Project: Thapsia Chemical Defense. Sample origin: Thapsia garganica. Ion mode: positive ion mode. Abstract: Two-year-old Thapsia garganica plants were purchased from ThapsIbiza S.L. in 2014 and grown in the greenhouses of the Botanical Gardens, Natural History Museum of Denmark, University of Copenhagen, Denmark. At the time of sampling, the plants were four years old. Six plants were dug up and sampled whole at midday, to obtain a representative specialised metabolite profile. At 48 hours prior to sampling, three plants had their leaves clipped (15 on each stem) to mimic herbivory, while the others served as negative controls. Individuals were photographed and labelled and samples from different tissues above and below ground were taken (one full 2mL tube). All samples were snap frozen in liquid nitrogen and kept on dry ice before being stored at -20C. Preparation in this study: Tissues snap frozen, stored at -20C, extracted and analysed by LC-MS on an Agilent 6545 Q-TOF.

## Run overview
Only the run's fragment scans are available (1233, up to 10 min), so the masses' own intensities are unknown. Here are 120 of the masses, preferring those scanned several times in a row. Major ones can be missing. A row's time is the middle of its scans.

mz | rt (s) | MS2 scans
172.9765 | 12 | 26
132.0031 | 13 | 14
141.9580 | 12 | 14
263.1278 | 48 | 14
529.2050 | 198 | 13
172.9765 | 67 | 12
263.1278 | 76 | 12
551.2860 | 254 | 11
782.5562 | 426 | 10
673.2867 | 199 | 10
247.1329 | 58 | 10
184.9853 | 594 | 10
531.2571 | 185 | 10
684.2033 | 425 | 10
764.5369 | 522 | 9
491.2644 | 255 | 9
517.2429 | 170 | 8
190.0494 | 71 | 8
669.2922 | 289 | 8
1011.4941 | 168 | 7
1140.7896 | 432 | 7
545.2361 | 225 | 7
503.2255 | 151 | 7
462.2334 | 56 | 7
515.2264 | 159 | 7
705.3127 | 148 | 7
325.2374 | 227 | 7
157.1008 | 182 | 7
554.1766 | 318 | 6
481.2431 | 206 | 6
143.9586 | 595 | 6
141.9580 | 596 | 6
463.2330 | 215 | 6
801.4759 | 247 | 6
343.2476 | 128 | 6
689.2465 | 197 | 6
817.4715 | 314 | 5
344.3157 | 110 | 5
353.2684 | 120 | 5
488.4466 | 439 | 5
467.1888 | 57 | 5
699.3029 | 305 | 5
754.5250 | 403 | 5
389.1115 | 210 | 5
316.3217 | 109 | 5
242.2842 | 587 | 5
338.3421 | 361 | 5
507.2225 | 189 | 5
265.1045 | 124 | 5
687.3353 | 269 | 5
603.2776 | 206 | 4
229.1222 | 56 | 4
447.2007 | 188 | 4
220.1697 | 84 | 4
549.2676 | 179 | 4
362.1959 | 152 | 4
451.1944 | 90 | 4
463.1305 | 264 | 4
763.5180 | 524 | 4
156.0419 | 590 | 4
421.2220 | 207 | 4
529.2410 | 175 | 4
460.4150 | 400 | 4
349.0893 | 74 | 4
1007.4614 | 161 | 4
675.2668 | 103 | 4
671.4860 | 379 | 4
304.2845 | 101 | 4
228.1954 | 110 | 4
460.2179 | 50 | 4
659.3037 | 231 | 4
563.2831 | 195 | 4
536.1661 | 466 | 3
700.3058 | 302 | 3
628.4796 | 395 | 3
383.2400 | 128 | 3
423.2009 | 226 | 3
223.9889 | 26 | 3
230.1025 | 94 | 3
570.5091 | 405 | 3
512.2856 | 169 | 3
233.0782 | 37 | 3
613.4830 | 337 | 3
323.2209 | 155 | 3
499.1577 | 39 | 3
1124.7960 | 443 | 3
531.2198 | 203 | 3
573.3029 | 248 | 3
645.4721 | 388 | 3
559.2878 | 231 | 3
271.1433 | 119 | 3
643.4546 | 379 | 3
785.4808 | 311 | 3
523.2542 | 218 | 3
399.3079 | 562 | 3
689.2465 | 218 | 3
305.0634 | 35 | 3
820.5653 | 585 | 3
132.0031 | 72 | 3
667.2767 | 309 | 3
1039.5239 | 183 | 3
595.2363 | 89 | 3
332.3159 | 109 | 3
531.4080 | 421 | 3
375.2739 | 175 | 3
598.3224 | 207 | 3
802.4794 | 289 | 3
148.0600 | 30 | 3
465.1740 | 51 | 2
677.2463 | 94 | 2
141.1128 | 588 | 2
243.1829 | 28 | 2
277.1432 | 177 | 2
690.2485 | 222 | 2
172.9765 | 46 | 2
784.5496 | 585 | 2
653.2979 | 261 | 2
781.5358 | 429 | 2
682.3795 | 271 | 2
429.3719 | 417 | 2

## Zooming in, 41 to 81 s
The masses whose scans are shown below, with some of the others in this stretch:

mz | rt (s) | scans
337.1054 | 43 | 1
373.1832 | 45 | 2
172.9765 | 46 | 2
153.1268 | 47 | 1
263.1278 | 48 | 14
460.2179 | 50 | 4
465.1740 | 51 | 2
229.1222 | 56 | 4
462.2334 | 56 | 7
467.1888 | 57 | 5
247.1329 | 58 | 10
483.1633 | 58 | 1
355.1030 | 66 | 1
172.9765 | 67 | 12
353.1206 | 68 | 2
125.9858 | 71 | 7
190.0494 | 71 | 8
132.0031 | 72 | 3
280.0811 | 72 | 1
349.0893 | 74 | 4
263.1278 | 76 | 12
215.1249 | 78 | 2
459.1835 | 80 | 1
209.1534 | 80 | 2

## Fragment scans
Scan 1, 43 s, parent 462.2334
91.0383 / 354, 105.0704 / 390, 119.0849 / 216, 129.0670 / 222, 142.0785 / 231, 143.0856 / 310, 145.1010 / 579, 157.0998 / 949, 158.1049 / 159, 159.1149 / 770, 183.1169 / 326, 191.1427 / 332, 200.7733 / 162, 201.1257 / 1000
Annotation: C21H36NO10+; most likely C21H32O10 as [M+NH4]+. No structure assigned.
Assigned peaks:
- 91.0383 C3H7O3+
- 105.0704 C8H9+
- 119.0849 C9H11+
- 142.0785 C11H10+•
- 143.0856 C11H11+
- 145.1010 C11H13+
- 157.0998 C12H13+
- 183.1169 C14H15+
- 191.1427 C13H19O+
- 201.1257 C14H17O+

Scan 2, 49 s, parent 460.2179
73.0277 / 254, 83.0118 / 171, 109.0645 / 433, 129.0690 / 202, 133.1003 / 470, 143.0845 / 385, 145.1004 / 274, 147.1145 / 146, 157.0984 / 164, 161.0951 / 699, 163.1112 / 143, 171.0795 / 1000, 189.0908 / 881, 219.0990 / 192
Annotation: C21H34NO10+; most likely C21H30O10 as [M+NH4]+. No structure assigned.
Assigned peaks:
- 73.0277 C3H5O2+
- 83.0118 C4H3O2+
- 109.0645 C7H9O+
- 129.0690 C10H9+
- 133.1003 C10H13+
- 143.0845 C11H11+
- 145.1004 C11H13+
- 161.0951 C11H13O+
- 163.1112 C11H15O+
- 171.0795 C12H11O+
- 189.0908 C12H13O2+

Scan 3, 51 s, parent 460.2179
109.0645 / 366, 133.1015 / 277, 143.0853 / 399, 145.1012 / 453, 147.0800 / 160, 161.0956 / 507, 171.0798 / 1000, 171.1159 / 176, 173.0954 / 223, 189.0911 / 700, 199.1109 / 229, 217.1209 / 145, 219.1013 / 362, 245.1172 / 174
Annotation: C21H34NO10+; most likely C21H30O10 as [M+NH4]+. No structure assigned.
Assigned peaks:
- 109.0645 C7H9O+
- 133.1015 C10H13+
- 143.0853 C11H11+
- 145.1012 C11H13+
- 147.0800 C10H11O+
- 161.0956 C11H13O+
- 171.0798 C12H11O+
- 171.1159 C13H15+
- 173.0954 C12H13O+
- 189.0911 C12H13O2+
- 199.1109 C14H15O+
- 217.1209 C14H17O2+
- 219.1013 C13H15O3+
- 245.1172 C15H17O3+

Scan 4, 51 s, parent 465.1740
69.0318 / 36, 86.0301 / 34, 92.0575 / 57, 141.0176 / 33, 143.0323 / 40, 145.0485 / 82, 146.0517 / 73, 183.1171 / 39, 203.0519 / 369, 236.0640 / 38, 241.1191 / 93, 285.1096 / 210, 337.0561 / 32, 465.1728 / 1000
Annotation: Appears at about the same time as scan 2, and the two masses fit one molecule, C21H30O10, as [M+NH4]+ there and [M+Na]+ here. The ion is then C21H30NaO10+.
Assigned peaks:
- 69.0318 C2H6NaO+
- 141.0176 C6H5O4+
- 143.0323 C4H8NaO4+
- 145.0485 C6H9O4+
- 183.1171 C14H15+
- 203.0519 C6H12NaO6+
- 236.0640 C10H13NaO5+•
- 241.1191 C14H18NaO2+
- 285.1096 C15H18NaO4+ (loss of C6H12O6)
- 465.1728 C21H30NaO10+ precursor

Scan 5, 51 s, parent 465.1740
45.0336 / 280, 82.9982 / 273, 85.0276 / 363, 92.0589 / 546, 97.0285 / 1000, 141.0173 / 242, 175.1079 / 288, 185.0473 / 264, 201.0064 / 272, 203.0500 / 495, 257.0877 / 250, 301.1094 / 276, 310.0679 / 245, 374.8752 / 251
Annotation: Elutes with scan 2, and the two masses fit one molecule, C21H30O10, as [M+NH4]+ there and [M+Na]+ here. That would make the ion C21H30NaO10+.
Assigned peaks:
- 45.0336 C2H5O+
- 85.0276 C4H5O2+
- 97.0285 C5H5O2+
- 141.0173 C6H5O4+
- 175.1079 C10H16NaO+
- 257.0877 C8H17O9+
- 310.0679 C14H14O8+•

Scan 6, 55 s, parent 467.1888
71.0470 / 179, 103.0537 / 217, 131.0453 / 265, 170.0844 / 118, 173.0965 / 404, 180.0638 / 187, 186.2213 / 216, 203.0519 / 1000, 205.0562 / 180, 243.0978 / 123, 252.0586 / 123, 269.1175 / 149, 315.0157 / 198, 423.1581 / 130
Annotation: Comes out with scan 1, and the two masses fit one molecule, C21H32O10, as [M+NH4]+ there and [M+Na]+ here. The ion is then C21H32NaO10+.
Assigned peaks:
- 103.0537 C8H7+
- 131.0453 C7H8NaO+
- 173.0965 C12H13O+
- 203.0519 C6H12NaO6+
- 243.0978 C13H16NaO3+
- 252.0586 C10H13NaO6+•

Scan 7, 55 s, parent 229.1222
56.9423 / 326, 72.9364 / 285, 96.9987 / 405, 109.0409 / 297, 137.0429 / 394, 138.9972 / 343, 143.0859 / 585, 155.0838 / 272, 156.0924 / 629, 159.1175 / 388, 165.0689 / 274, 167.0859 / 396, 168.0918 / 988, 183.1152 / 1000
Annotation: C15H17O2+; most likely C15H16O2 as [M+H]+. No structure assigned.
Chance of each structure for C15H16O2 [M+H]+:
- Chamazulenecarboxylic acid, Cc1ccc(C(C)C(=O)O)cc2c(C)ccc1-2: 7%
- C=C1C(=O)OC2C3=C(C)C=CC3=C(C)CCC12: 4%
- something else: 89%
Assigned peaks:
- 143.0859 C11H11+ (loss of C4H6O2)
- 156.0924 C12H12+•
- 159.1175 C12H15+ (loss of C3H2O2)
- 165.0689 C13H9+
- 167.0859 C13H11+ (loss of C2H6O2)
- 168.0918 C13H12+•
- 183.1152 C14H15+ (loss of CH2O2)

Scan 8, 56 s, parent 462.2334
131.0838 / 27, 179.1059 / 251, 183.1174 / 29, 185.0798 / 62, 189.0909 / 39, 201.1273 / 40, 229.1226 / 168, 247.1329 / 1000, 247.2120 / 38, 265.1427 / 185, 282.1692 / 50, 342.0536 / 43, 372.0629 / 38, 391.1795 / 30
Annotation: C21H36NO10+; most likely C21H32O10 as [M+NH4]+. No structure assigned.
Assigned peaks:
- 179.1059 C11H15O2+
- 185.0798 C9H13O4+
- 201.1273 C14H17O+
- 229.1226 C15H17O2+
- 247.1329 C15H19O3+
- 265.1427 C15H21O4+ (loss of C6H15NO6)
- 282.1692 C15H24NO4+ (loss of C6H12O6)

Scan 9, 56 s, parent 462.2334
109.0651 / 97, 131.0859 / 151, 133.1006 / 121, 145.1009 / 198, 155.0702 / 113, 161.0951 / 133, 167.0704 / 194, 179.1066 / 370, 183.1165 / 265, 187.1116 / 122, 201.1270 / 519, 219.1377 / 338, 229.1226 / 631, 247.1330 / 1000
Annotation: C21H36NO10+; most likely C21H32O10 as [M+NH4]+. No structure assigned.
Assigned peaks:
- 109.0651 C7H9O+
- 131.0859 C10H11+
- 133.1006 C10H13+
- 145.1009 C11H13+
- 155.0702 C8H11O3+
- 161.0951 C11H13O+
- 167.0704 C9H11O3+
- 179.1066 C11H15O2+
- 183.1165 C14H15+
- 187.1116 C13H15O+
- 201.1270 C14H17O+
- 219.1377 C14H19O2+
- 229.1226 C15H17O2+
- 247.1330 C15H19O3+

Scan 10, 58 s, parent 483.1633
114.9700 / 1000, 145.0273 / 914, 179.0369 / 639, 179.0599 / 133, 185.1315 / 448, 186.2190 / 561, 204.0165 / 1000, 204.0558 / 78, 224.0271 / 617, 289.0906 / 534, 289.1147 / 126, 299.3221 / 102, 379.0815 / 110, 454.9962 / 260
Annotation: This mass peaks at the same time as that of scan 1, and the two masses fit one molecule, C21H32O10, as [M+NH4]+ there and [M+K]+ here. So this ion is probably C21H32KO10+.

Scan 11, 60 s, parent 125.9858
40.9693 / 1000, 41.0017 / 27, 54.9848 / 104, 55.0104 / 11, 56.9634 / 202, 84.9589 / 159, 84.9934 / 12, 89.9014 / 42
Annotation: Reads as inorganic or metal-containing ion.

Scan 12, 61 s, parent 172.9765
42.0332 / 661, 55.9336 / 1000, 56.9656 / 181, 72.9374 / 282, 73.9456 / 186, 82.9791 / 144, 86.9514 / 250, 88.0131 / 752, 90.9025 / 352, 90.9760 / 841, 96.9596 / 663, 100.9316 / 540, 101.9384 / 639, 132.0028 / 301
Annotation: Reads as inorganic or metal-containing ion.

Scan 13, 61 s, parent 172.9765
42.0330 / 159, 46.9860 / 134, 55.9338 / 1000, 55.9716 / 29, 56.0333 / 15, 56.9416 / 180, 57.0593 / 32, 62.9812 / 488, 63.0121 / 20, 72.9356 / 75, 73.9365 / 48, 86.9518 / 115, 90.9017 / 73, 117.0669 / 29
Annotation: Reads as inorganic or metal-containing ion.

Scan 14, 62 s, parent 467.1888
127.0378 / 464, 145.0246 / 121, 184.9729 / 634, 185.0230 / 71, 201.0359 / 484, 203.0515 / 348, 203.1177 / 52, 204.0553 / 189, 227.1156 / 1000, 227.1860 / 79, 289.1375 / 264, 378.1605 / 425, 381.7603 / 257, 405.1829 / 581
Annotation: This mass peaks at the same time as that of scan 1, and together they fit one molecule, C21H32O10, as [M+NH4]+ there and [M+Na]+ here. The ion is then C21H32NaO10+.

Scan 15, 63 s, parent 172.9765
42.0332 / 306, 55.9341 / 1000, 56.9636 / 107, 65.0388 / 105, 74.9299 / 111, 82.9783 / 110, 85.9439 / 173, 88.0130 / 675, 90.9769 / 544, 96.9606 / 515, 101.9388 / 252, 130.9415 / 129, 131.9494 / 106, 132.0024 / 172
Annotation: Reads as inorganic or metal-containing ion.

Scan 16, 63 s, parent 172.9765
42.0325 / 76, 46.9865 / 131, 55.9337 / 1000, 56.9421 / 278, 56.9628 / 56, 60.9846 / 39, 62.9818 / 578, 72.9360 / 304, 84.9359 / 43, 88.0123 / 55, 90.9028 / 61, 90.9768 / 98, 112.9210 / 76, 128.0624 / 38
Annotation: Reads as inorganic or metal-containing ion.

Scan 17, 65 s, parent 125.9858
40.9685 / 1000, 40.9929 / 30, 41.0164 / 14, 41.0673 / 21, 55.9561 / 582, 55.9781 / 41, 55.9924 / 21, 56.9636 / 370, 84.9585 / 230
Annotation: Reads as inorganic or metal-containing ion.

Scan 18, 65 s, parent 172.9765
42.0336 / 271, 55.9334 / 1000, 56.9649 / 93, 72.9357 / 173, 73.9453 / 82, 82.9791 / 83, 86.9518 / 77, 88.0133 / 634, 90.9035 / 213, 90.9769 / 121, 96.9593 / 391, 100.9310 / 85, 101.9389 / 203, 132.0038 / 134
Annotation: Reads as inorganic or metal-containing ion.

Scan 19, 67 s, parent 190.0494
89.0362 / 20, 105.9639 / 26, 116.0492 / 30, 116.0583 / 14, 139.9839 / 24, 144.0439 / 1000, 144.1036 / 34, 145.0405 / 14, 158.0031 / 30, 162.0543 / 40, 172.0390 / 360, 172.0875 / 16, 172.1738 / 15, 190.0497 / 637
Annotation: [M+H]+ of C10H7NO3, probably Kynurenic acid, O=C(O)c1cc(=O)c2ccccc2[nH]1.
Chance of each structure for C10H7NO3 [M+H]+:
- Kynurenic acid, O=C(O)c1cc(=O)c2ccccc2[nH]1: 78%
- 8-hydroxy-2-quinolinecarboxylic acid, O=C(O)c1ccc2cccc(O)c2n1: 4%
- something else: 18%
Assigned peaks:
- 144.0439 C9H6NO+ (loss of CH2O2)
- 162.0543 C9H8NO2+ (loss of CO)
- 172.0390 C10H6NO2+ (loss of H2O)
- 190.0497 C10H8NO3+ precursor

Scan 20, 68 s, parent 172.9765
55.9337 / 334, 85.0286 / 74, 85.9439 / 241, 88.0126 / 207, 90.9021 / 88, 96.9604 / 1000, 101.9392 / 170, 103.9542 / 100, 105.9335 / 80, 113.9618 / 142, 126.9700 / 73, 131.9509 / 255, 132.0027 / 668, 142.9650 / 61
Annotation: Reads as inorganic or metal-containing ion.

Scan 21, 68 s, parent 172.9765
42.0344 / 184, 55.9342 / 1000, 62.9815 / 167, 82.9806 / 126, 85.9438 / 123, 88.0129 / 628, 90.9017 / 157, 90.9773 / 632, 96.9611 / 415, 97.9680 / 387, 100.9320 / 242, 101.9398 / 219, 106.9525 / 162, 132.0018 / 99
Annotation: Reads as inorganic or metal-containing ion.

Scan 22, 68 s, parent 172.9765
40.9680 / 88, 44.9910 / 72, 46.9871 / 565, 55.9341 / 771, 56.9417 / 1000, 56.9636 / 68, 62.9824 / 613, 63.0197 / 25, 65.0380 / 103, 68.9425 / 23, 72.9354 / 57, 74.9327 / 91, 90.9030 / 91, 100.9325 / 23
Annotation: Reads as inorganic or metal-containing ion.

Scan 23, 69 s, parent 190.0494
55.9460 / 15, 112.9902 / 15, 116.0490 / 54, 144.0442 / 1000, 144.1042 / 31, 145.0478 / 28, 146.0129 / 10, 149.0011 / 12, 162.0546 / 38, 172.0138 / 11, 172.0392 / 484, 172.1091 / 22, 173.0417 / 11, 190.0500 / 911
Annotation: [M+H]+ of C10H7NO3, probably Kynurenic acid, O=C(O)c1cc(=O)c2ccccc2[nH]1.
Chance of each structure for C10H7NO3 [M+H]+:
- Kynurenic acid, O=C(O)c1cc(=O)c2ccccc2[nH]1: 78%
- 8-hydroxy-2-quinolinecarboxylic acid, O=C(O)c1ccc2cccc(O)c2n1: 4%
- something else: 18%
Assigned peaks:
- 116.0490 C8H6N+ (loss of C2H2O3)
- 144.0442 C9H6NO+ (loss of CH2O2)
- 172.0392 C10H6NO2+ (loss of H2O)
- 190.0500 C10H8NO3+ precursor

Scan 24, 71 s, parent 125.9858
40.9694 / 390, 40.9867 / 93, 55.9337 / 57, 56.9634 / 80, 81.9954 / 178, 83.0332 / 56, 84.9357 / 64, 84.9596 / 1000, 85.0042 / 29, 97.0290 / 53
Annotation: Reads as inorganic or metal-containing ion.

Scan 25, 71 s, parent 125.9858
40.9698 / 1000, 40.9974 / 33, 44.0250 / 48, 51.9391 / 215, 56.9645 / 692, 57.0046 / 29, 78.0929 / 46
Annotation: Reads as inorganic or metal-containing ion.

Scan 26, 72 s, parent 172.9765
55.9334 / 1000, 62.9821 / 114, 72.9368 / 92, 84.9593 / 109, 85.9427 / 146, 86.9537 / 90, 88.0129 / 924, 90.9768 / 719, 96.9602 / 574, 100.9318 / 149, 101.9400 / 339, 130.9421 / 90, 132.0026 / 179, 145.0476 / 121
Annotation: Reads as inorganic or metal-containing ion.

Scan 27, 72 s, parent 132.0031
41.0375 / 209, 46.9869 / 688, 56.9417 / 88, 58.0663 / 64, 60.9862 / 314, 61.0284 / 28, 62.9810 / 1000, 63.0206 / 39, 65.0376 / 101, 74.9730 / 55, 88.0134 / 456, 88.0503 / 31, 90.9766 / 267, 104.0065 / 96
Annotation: Reads as inorganic or metal-containing ion.

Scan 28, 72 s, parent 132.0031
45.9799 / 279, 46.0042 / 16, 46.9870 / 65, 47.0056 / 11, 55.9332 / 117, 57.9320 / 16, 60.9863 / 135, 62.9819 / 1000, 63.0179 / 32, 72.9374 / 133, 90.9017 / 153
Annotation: Reads as inorganic or metal-containing ion.

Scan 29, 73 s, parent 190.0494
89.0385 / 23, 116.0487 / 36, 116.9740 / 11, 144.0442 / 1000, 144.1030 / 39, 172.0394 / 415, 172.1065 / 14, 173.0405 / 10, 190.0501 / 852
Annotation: [M+H]+ of C10H7NO3, probably Kynurenic acid, O=C(O)c1cc(=O)c2ccccc2[nH]1.
Chance of each structure for C10H7NO3 [M+H]+:
- Kynurenic acid, O=C(O)c1cc(=O)c2ccccc2[nH]1: 78%
- 8-hydroxy-2-quinolinecarboxylic acid, O=C(O)c1ccc2cccc(O)c2n1: 4%
- something else: 18%
Assigned peaks:
- 144.0442 C9H6NO+ (loss of CH2O2)
- 172.0394 C10H6NO2+ (loss of H2O)
- 190.0501 C10H8NO3+ precursor

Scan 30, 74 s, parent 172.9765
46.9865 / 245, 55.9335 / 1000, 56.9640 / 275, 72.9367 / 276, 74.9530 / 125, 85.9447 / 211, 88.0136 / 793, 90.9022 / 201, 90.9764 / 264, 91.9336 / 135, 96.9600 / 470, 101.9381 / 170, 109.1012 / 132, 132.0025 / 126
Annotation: Reads as inorganic or metal-containing ion.

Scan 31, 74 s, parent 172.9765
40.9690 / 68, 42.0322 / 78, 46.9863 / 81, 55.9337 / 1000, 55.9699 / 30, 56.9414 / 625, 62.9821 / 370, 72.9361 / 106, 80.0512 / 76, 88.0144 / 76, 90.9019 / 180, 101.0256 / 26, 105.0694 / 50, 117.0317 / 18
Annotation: Reads as inorganic or metal-containing ion.

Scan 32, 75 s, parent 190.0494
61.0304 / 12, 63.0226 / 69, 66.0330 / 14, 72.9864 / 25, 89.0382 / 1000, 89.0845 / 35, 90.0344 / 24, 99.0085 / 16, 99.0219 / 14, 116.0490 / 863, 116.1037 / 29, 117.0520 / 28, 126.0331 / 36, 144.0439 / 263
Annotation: Putatively Kynurenic acid (C10H7NO3, [M+H]+): O=C(O)c1cc(O)c2ccccc2n1. Compound class: Organoheterocyclic compounds / Quinolines and derivatives.
Assigned peaks:
- 63.0226 C5H3+ (loss of C5H5NO3)
- 89.0382 C7H5+ (loss of C3H3NO3)
- 90.0344 C6H4N+ (loss of C4H4O3)
- 116.0490 C8H6N+ (loss of C2H2O3)
- 144.0439 C9H6NO+ (loss of CH2O2)

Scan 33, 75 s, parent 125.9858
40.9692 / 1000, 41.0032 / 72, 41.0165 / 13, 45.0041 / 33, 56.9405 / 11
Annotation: Reads as inorganic or metal-containing ion. A better scan would help confirm this.

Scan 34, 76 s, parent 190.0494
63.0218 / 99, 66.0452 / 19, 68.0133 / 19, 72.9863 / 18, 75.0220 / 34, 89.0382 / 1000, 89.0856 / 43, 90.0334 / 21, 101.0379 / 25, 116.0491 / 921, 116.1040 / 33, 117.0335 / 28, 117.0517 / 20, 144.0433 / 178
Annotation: C10H7NO3, seen as [M+H]+. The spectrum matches Kynurenic acid, O=C(O)c1cc(O)c2ccccc2n1 (MSI level 2). Stereochemistry is not determined.
Assigned peaks:
- 63.0218 C5H3+ (loss of C5H5NO3)
- 89.0382 C7H5+ (loss of C3H3NO3)
- 90.0334 C6H4N+ (loss of C4H4O3)
- 101.0379 C8H5+ (loss of C2H3NO3)
- 116.0491 C8H6N+ (loss of C2H2O3)
- 144.0433 C9H6NO+ (loss of CH2O2)

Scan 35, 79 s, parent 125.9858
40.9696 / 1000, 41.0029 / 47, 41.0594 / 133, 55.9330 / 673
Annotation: Reads as inorganic or metal-containing ion. A better scan would help confirm this.

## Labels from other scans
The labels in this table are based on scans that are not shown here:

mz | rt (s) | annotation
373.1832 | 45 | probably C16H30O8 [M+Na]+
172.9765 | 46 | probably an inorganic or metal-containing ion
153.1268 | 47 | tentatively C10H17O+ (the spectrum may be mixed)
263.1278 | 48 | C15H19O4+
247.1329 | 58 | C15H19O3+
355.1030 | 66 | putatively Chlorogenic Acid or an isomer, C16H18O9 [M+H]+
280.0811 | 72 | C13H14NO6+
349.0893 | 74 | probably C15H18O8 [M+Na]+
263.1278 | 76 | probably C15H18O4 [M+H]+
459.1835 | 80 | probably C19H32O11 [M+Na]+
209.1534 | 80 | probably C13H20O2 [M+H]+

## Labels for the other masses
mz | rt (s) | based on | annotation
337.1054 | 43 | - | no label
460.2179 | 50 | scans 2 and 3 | probably C21H30O10 [M+NH4]+
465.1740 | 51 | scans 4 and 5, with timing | probably [M+Na]+ of the molecule that gives 460.2179 (C21H30O10)
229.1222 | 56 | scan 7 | probably C15H16O2 [M+H]+
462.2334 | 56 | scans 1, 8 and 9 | probably C21H32O10 [M+NH4]+
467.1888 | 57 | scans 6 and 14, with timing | probably [M+Na]+ of the molecule that gives 462.2334 (C21H32O10)
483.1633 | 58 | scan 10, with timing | probably [M+K]+ of the molecule that gives 462.2334 (C21H32O10)
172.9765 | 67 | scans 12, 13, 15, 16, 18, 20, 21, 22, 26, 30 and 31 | probably an inorganic or metal-containing ion
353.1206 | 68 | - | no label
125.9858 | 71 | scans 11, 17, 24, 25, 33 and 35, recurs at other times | probably an inorganic or metal-containing ion (perhaps background, or a peak's tail)
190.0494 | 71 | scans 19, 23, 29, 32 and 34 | likely Kynurenic acid, C10H7NO3 [M+H]+
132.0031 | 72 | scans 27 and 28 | probably an inorganic or metal-containing ion
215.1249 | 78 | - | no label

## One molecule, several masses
- At 50 s, 2 masses probably come from one molecule, C21H30O10: 460.2179 [M+NH4]+ and 465.1740 [M+Na]+.
- At 56 s, 3 masses probably come from one molecule, C21H32O10: 462.2334 [M+NH4]+, 467.1888 [M+Na]+ and 483.1633 [M+K]+.